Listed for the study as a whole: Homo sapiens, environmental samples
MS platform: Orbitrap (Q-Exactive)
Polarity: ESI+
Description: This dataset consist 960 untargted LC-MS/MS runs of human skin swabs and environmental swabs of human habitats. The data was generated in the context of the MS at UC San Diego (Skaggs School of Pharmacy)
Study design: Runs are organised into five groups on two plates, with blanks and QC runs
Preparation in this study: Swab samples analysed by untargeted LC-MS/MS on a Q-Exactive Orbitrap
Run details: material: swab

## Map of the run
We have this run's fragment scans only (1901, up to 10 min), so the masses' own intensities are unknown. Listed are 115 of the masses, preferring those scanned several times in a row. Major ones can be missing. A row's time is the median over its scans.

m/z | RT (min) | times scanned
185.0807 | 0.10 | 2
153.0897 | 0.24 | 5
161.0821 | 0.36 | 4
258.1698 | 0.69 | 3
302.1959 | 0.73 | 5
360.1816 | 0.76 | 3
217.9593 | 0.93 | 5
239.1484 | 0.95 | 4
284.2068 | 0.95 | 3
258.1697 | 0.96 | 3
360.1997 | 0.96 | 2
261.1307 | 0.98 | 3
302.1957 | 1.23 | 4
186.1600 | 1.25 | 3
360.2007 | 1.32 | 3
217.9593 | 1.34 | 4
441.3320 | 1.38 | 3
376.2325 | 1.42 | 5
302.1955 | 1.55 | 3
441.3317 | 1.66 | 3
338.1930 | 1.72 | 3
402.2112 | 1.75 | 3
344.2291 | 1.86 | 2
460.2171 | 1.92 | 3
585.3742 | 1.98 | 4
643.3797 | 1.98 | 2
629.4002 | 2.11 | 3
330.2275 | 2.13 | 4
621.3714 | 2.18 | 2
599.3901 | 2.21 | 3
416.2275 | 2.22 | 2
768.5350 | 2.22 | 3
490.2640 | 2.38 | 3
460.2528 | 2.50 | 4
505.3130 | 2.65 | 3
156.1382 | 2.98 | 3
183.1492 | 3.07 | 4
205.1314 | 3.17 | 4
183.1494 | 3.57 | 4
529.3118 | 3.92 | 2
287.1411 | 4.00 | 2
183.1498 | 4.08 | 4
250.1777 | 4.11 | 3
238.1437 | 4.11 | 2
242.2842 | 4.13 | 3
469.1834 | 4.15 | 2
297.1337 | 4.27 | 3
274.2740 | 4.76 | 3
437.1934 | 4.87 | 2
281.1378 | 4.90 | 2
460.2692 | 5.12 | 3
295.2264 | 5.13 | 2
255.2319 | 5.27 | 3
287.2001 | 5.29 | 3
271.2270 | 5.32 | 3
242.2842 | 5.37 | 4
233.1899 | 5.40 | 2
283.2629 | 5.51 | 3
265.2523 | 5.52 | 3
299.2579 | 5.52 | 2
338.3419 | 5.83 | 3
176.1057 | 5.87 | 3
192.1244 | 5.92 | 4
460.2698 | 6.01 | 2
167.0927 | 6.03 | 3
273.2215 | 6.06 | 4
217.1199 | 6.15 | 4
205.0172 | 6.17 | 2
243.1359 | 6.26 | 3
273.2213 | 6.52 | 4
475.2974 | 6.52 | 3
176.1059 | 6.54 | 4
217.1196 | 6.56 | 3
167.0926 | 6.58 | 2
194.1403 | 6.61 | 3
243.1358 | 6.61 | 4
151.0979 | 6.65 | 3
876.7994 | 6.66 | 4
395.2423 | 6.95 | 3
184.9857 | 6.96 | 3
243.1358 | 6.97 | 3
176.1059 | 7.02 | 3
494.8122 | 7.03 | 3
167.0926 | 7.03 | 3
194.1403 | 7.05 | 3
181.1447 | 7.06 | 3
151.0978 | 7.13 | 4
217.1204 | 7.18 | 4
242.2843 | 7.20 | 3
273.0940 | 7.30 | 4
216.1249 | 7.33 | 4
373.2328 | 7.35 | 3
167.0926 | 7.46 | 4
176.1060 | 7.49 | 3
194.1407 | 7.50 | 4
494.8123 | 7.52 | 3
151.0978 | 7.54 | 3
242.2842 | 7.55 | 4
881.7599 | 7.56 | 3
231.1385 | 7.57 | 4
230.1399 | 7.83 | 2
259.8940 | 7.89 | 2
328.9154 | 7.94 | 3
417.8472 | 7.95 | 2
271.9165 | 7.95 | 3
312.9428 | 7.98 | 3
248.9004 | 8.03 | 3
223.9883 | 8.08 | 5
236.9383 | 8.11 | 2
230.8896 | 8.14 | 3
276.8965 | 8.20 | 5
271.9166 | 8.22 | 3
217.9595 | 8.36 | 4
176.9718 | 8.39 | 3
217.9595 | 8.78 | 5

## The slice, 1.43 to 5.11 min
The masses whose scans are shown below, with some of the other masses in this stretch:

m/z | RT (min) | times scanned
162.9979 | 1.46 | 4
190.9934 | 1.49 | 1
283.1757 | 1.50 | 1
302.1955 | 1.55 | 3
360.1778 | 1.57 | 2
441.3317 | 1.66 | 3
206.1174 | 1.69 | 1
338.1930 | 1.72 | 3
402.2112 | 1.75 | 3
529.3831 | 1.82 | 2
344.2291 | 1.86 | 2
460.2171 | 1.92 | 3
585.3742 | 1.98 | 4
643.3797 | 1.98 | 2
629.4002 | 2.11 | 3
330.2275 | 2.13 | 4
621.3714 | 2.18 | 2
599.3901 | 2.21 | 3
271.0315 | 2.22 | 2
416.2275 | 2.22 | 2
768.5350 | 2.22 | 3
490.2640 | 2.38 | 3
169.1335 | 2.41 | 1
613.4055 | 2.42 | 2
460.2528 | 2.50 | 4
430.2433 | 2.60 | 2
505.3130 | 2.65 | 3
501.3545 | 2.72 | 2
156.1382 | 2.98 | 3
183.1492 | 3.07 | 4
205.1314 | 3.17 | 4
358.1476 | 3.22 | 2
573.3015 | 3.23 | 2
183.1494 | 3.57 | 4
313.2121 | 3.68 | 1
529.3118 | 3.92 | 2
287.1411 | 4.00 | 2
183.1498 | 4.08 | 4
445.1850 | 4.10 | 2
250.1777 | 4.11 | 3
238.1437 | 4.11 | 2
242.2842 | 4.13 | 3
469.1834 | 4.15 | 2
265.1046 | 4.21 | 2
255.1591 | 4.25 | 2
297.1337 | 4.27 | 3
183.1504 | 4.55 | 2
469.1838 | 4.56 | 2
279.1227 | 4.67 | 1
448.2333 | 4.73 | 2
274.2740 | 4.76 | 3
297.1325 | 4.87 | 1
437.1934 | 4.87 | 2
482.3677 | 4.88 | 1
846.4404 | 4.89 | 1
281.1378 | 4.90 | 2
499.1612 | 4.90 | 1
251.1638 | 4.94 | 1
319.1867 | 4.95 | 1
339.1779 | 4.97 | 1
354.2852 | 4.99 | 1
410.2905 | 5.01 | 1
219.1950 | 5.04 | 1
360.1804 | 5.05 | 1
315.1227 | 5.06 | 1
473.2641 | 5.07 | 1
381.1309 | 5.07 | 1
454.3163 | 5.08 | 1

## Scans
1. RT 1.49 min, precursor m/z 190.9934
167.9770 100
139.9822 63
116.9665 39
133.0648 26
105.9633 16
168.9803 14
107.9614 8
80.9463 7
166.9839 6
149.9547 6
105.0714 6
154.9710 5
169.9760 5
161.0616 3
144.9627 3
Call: Likely inorganic or metal-containing ion.

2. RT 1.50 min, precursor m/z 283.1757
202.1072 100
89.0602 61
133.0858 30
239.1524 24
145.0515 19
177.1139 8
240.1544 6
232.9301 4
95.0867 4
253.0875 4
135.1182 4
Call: Composition C12H27O7+; not identified further. A better scan would help confirm this. Much of the strong signal is not assigned to this ion.

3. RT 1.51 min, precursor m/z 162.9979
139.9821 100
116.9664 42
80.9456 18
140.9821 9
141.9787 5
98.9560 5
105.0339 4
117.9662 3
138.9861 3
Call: Likely inorganic or metal-containing ion.

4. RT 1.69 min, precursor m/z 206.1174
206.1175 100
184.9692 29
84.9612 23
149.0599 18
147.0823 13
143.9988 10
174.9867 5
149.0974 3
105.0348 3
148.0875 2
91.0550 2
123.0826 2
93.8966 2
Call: Best ion formula, uncertain: C12H16NO2+.

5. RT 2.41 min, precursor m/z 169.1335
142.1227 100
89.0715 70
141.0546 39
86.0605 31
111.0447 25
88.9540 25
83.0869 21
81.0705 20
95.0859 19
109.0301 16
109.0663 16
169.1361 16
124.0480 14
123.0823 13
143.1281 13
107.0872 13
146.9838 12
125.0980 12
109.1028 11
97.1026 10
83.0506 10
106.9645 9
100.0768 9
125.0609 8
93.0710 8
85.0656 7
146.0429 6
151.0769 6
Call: Peaks explained: 142.1227 C8H16NO+, 89.0715 C3H9N2O+. Ion C9H17N2O+, likely [M+H]+ of C9H16N2O; structure open.

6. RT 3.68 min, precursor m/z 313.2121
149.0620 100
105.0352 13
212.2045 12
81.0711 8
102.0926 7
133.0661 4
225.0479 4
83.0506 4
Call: Best ion formula, uncertain: C16H29N2O4+. This ion alone may not settle the call. Much of the strong signal is not assigned to this ion.

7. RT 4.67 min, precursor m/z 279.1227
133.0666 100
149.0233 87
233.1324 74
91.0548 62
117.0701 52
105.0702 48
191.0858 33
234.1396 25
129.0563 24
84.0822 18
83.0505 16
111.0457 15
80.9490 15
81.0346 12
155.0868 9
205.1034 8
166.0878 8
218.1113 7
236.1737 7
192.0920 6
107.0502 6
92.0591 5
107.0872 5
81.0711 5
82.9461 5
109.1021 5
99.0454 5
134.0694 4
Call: Losses from the precursor: C6H10O5 to 117.0701. Low-mass fragments fit 117.0701 C9H9+, 105.0702 C8H9+, 91.0548 C7H7+.

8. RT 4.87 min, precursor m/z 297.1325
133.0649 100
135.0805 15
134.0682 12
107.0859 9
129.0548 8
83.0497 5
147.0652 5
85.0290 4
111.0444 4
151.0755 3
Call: Fragments: 135.0805 C9H11O+, 133.0649 C9H9O+. Best ion formula, uncertain: C15H21O6+.

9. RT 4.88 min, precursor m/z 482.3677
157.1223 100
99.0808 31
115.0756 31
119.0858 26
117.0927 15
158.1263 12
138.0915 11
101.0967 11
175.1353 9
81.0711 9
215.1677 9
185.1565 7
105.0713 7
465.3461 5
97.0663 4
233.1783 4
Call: Ion C24H52NO8+, likely [M+NH4]+ of C24H48O8; structure open.
Chance of each structure for C24H48O8 [M+NH4]+: 18% C=CCOCC(C)OCC(C)OCC(C)OCC(C)OCC(C)OCC(C)OCC(C)O (in silico); 3% C=CCOC(C)COC(C)COC(C)COC(C)COC(C)COC(C)COC(C)CO (in silico); 79% other

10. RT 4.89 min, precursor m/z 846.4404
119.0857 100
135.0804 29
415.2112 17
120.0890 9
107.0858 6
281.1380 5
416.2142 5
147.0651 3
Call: Best ion formula, uncertain: C48H64NO12+. This ion alone may not settle the call.

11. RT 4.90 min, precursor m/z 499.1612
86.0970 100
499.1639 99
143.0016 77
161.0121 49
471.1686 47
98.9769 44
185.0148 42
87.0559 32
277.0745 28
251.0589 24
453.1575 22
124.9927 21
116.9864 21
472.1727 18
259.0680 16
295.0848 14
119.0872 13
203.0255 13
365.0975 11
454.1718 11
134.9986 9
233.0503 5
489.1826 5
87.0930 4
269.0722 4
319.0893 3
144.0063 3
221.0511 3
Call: Losses from the precursor: CO to 471.1686, CH2O2 to 453.1575. Low-mass fragments fit 87.0559 C3H7N2O+, 86.0970 C5H12N+.

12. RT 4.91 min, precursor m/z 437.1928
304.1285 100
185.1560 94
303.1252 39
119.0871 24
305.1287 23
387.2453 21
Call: Best ion formula, uncertain: C24H30NaO6+. A better scan would help confirm this.

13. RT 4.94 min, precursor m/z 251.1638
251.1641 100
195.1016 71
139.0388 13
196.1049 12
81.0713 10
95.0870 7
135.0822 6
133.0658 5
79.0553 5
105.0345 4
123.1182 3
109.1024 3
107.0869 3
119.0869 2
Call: Composition C15H23O3+; not identified further. A better scan would help confirm this.

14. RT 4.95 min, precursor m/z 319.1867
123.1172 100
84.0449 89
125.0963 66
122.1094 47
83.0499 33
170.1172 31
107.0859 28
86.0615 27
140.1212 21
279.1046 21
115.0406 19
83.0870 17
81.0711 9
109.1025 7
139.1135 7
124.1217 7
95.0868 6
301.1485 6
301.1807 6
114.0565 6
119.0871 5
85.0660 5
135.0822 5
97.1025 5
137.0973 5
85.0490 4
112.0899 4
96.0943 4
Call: Ion C14H27N2O6+, likely [M+NH4]+ of C14H23NO6; structure open. This ion alone may not settle the call.

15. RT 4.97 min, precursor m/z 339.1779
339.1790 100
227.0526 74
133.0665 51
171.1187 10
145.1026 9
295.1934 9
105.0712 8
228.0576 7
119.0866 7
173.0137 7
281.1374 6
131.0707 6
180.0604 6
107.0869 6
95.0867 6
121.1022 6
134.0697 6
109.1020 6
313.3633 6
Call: Formula candidates: C16H26F3O4+, score 0.19. Low-mass fragments fit 131.0707 C6H11O3+, 109.1020 C8H13+.

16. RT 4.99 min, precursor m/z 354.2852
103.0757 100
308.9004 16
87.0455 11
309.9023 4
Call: Ion C17H40NO6+, likely [M+NH4]+ of C17H36O6; structure open. A better scan would help confirm this.
Chance of each structure for C17H36O6 [M+NH4]+: 11% CCCCCCOCCOCCOCCOCCOCCOC; 89% other

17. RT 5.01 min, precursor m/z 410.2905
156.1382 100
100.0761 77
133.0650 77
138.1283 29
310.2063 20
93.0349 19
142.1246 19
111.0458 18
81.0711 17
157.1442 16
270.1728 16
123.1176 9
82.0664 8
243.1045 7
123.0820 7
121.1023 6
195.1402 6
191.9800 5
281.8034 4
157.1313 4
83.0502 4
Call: Formula candidates: C23H40NO5+, score 0.65. Low-mass fragments fit 138.1283 C9H16N+, 123.1176 C9H15+, 100.0761 C5H10NO+.

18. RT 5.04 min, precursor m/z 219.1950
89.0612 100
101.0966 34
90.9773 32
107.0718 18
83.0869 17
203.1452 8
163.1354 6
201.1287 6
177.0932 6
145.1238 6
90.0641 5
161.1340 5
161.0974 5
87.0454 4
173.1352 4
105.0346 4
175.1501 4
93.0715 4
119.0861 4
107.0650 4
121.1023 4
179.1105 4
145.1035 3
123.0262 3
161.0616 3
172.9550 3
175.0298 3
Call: Best ion formula, uncertain: C12H27O3+. A better scan would help confirm this.

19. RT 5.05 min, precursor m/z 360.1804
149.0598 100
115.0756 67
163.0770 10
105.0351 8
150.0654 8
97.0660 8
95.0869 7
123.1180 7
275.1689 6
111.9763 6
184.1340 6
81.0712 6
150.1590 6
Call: Fragment formulas: 149.0598 C9H9O2+, 115.0756 C6H11O2+. Best ion formula, uncertain: C20H26NO5+.
Chance of each structure for C20H22O5 [M+NH4]+: 7% 3-(3-benzoyloxypropoxy)propyl benzoate, O=C(OCCCOCCCOC(=O)c1ccccc1)c1ccccc1; 4% Di(propylene glycol) dibenzoate, CC(COCC(C)OC(=O)c1ccccc1)OC(=O)c1ccccc1; 89% other

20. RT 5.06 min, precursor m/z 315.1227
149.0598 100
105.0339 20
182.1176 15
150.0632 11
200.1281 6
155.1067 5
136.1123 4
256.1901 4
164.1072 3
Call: Likely Diethylene glycol dibenzoate, O=C(OCCOCCOC(=O)c1ccccc1)c1ccccc1 (C18H18O5, [M+H]+).
Chance of each structure for C18H18O5 [M+H]+: 83% Diethylene glycol dibenzoate, O=C(OCCOCCOC(=O)c1ccccc1)c1ccccc1; 17% other

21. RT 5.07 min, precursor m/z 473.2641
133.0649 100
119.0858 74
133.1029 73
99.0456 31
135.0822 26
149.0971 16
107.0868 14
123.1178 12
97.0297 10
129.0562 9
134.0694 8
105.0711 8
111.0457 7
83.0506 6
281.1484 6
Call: Best ion formula, uncertain: C22H43NaO7P+. This ion alone may not settle the call.

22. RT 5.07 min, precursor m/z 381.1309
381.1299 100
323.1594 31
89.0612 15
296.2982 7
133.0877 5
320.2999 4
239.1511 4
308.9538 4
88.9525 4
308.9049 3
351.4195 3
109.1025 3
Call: Best ion formula, uncertain: C20H22NaO6+. A better scan would help confirm this.

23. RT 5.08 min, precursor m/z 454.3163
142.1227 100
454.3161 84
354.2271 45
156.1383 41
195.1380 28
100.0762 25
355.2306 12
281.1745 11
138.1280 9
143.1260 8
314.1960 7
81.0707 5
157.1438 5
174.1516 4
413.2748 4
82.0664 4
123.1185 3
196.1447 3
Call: Ion C25H44NO6+, likely [M+H]+ of C25H43NO6; structure open.

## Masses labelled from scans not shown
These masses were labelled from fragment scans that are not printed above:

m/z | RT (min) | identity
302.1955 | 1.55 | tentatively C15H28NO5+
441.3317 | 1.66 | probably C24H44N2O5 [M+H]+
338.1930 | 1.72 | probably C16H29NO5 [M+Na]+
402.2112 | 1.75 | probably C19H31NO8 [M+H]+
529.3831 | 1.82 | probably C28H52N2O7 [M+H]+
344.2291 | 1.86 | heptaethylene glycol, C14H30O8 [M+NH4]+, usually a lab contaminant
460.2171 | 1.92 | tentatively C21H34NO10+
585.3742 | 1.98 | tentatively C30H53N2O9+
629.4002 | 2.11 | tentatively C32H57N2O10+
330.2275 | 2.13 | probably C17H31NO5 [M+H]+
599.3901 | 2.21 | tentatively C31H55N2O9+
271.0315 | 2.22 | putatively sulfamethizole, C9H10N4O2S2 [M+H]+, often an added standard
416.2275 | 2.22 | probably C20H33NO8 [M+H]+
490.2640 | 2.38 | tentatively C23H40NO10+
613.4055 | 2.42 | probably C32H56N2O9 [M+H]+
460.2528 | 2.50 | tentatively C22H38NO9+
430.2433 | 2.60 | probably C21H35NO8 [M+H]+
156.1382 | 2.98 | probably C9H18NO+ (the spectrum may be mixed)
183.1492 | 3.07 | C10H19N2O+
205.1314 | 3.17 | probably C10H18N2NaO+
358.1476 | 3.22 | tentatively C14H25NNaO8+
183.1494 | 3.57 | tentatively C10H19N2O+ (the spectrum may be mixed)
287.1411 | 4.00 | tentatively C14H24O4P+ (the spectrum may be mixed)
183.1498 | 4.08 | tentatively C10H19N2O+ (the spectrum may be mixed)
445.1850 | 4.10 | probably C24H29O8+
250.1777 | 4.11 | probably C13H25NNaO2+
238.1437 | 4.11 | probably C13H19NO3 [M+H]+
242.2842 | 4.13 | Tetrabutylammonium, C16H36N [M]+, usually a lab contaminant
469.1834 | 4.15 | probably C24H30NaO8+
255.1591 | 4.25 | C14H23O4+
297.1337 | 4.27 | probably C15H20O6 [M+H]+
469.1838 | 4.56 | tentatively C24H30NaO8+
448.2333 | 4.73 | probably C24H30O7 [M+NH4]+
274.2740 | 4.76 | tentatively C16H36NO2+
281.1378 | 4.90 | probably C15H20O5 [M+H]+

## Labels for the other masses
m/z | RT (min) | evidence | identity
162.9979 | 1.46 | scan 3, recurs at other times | probably an inorganic or metal-containing ion (perhaps background, or a peak's tail)
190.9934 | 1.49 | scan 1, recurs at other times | probably an inorganic or metal-containing ion (perhaps background, or a peak's tail)
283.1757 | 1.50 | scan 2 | probably C12H27O7+ (the spectrum may be mixed)
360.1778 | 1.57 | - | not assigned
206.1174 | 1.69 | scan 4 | tentatively C12H16NO2+
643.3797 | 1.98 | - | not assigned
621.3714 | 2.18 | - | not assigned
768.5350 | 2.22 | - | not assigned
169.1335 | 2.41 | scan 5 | probably C9H16N2O [M+H]+
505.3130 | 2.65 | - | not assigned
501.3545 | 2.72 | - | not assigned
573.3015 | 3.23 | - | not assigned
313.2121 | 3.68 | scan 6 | tentatively C16H29N2O4+ (the spectrum may be mixed)
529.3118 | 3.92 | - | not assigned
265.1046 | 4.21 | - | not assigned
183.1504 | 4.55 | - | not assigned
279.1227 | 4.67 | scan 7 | not assigned
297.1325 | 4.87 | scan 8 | tentatively C15H21O6+
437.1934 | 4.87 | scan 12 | tentatively C24H30NaO6+
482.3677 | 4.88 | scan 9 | probably C24H48O8 [M+NH4]+
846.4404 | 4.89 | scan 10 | tentatively C48H64NO12+
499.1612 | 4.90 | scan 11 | not assigned
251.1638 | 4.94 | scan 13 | probably C15H23O3+
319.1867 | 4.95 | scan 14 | probably C14H23NO6 [M+NH4]+
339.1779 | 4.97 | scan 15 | not assigned
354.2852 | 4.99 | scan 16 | probably C17H36O6 [M+NH4]+
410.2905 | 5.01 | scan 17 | not assigned
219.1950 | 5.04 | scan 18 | tentatively C12H27O3+
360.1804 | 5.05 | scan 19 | tentatively C20H26NO5+
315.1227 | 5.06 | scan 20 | likely Diethylene glycol dibenzoate, C18H18O5 [M+H]+, usually a lab contaminant
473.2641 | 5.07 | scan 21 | tentatively C22H43NaO7P+
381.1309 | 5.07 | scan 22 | tentatively C20H22NaO6+
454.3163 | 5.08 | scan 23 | probably C25H43NO6 [M+H]+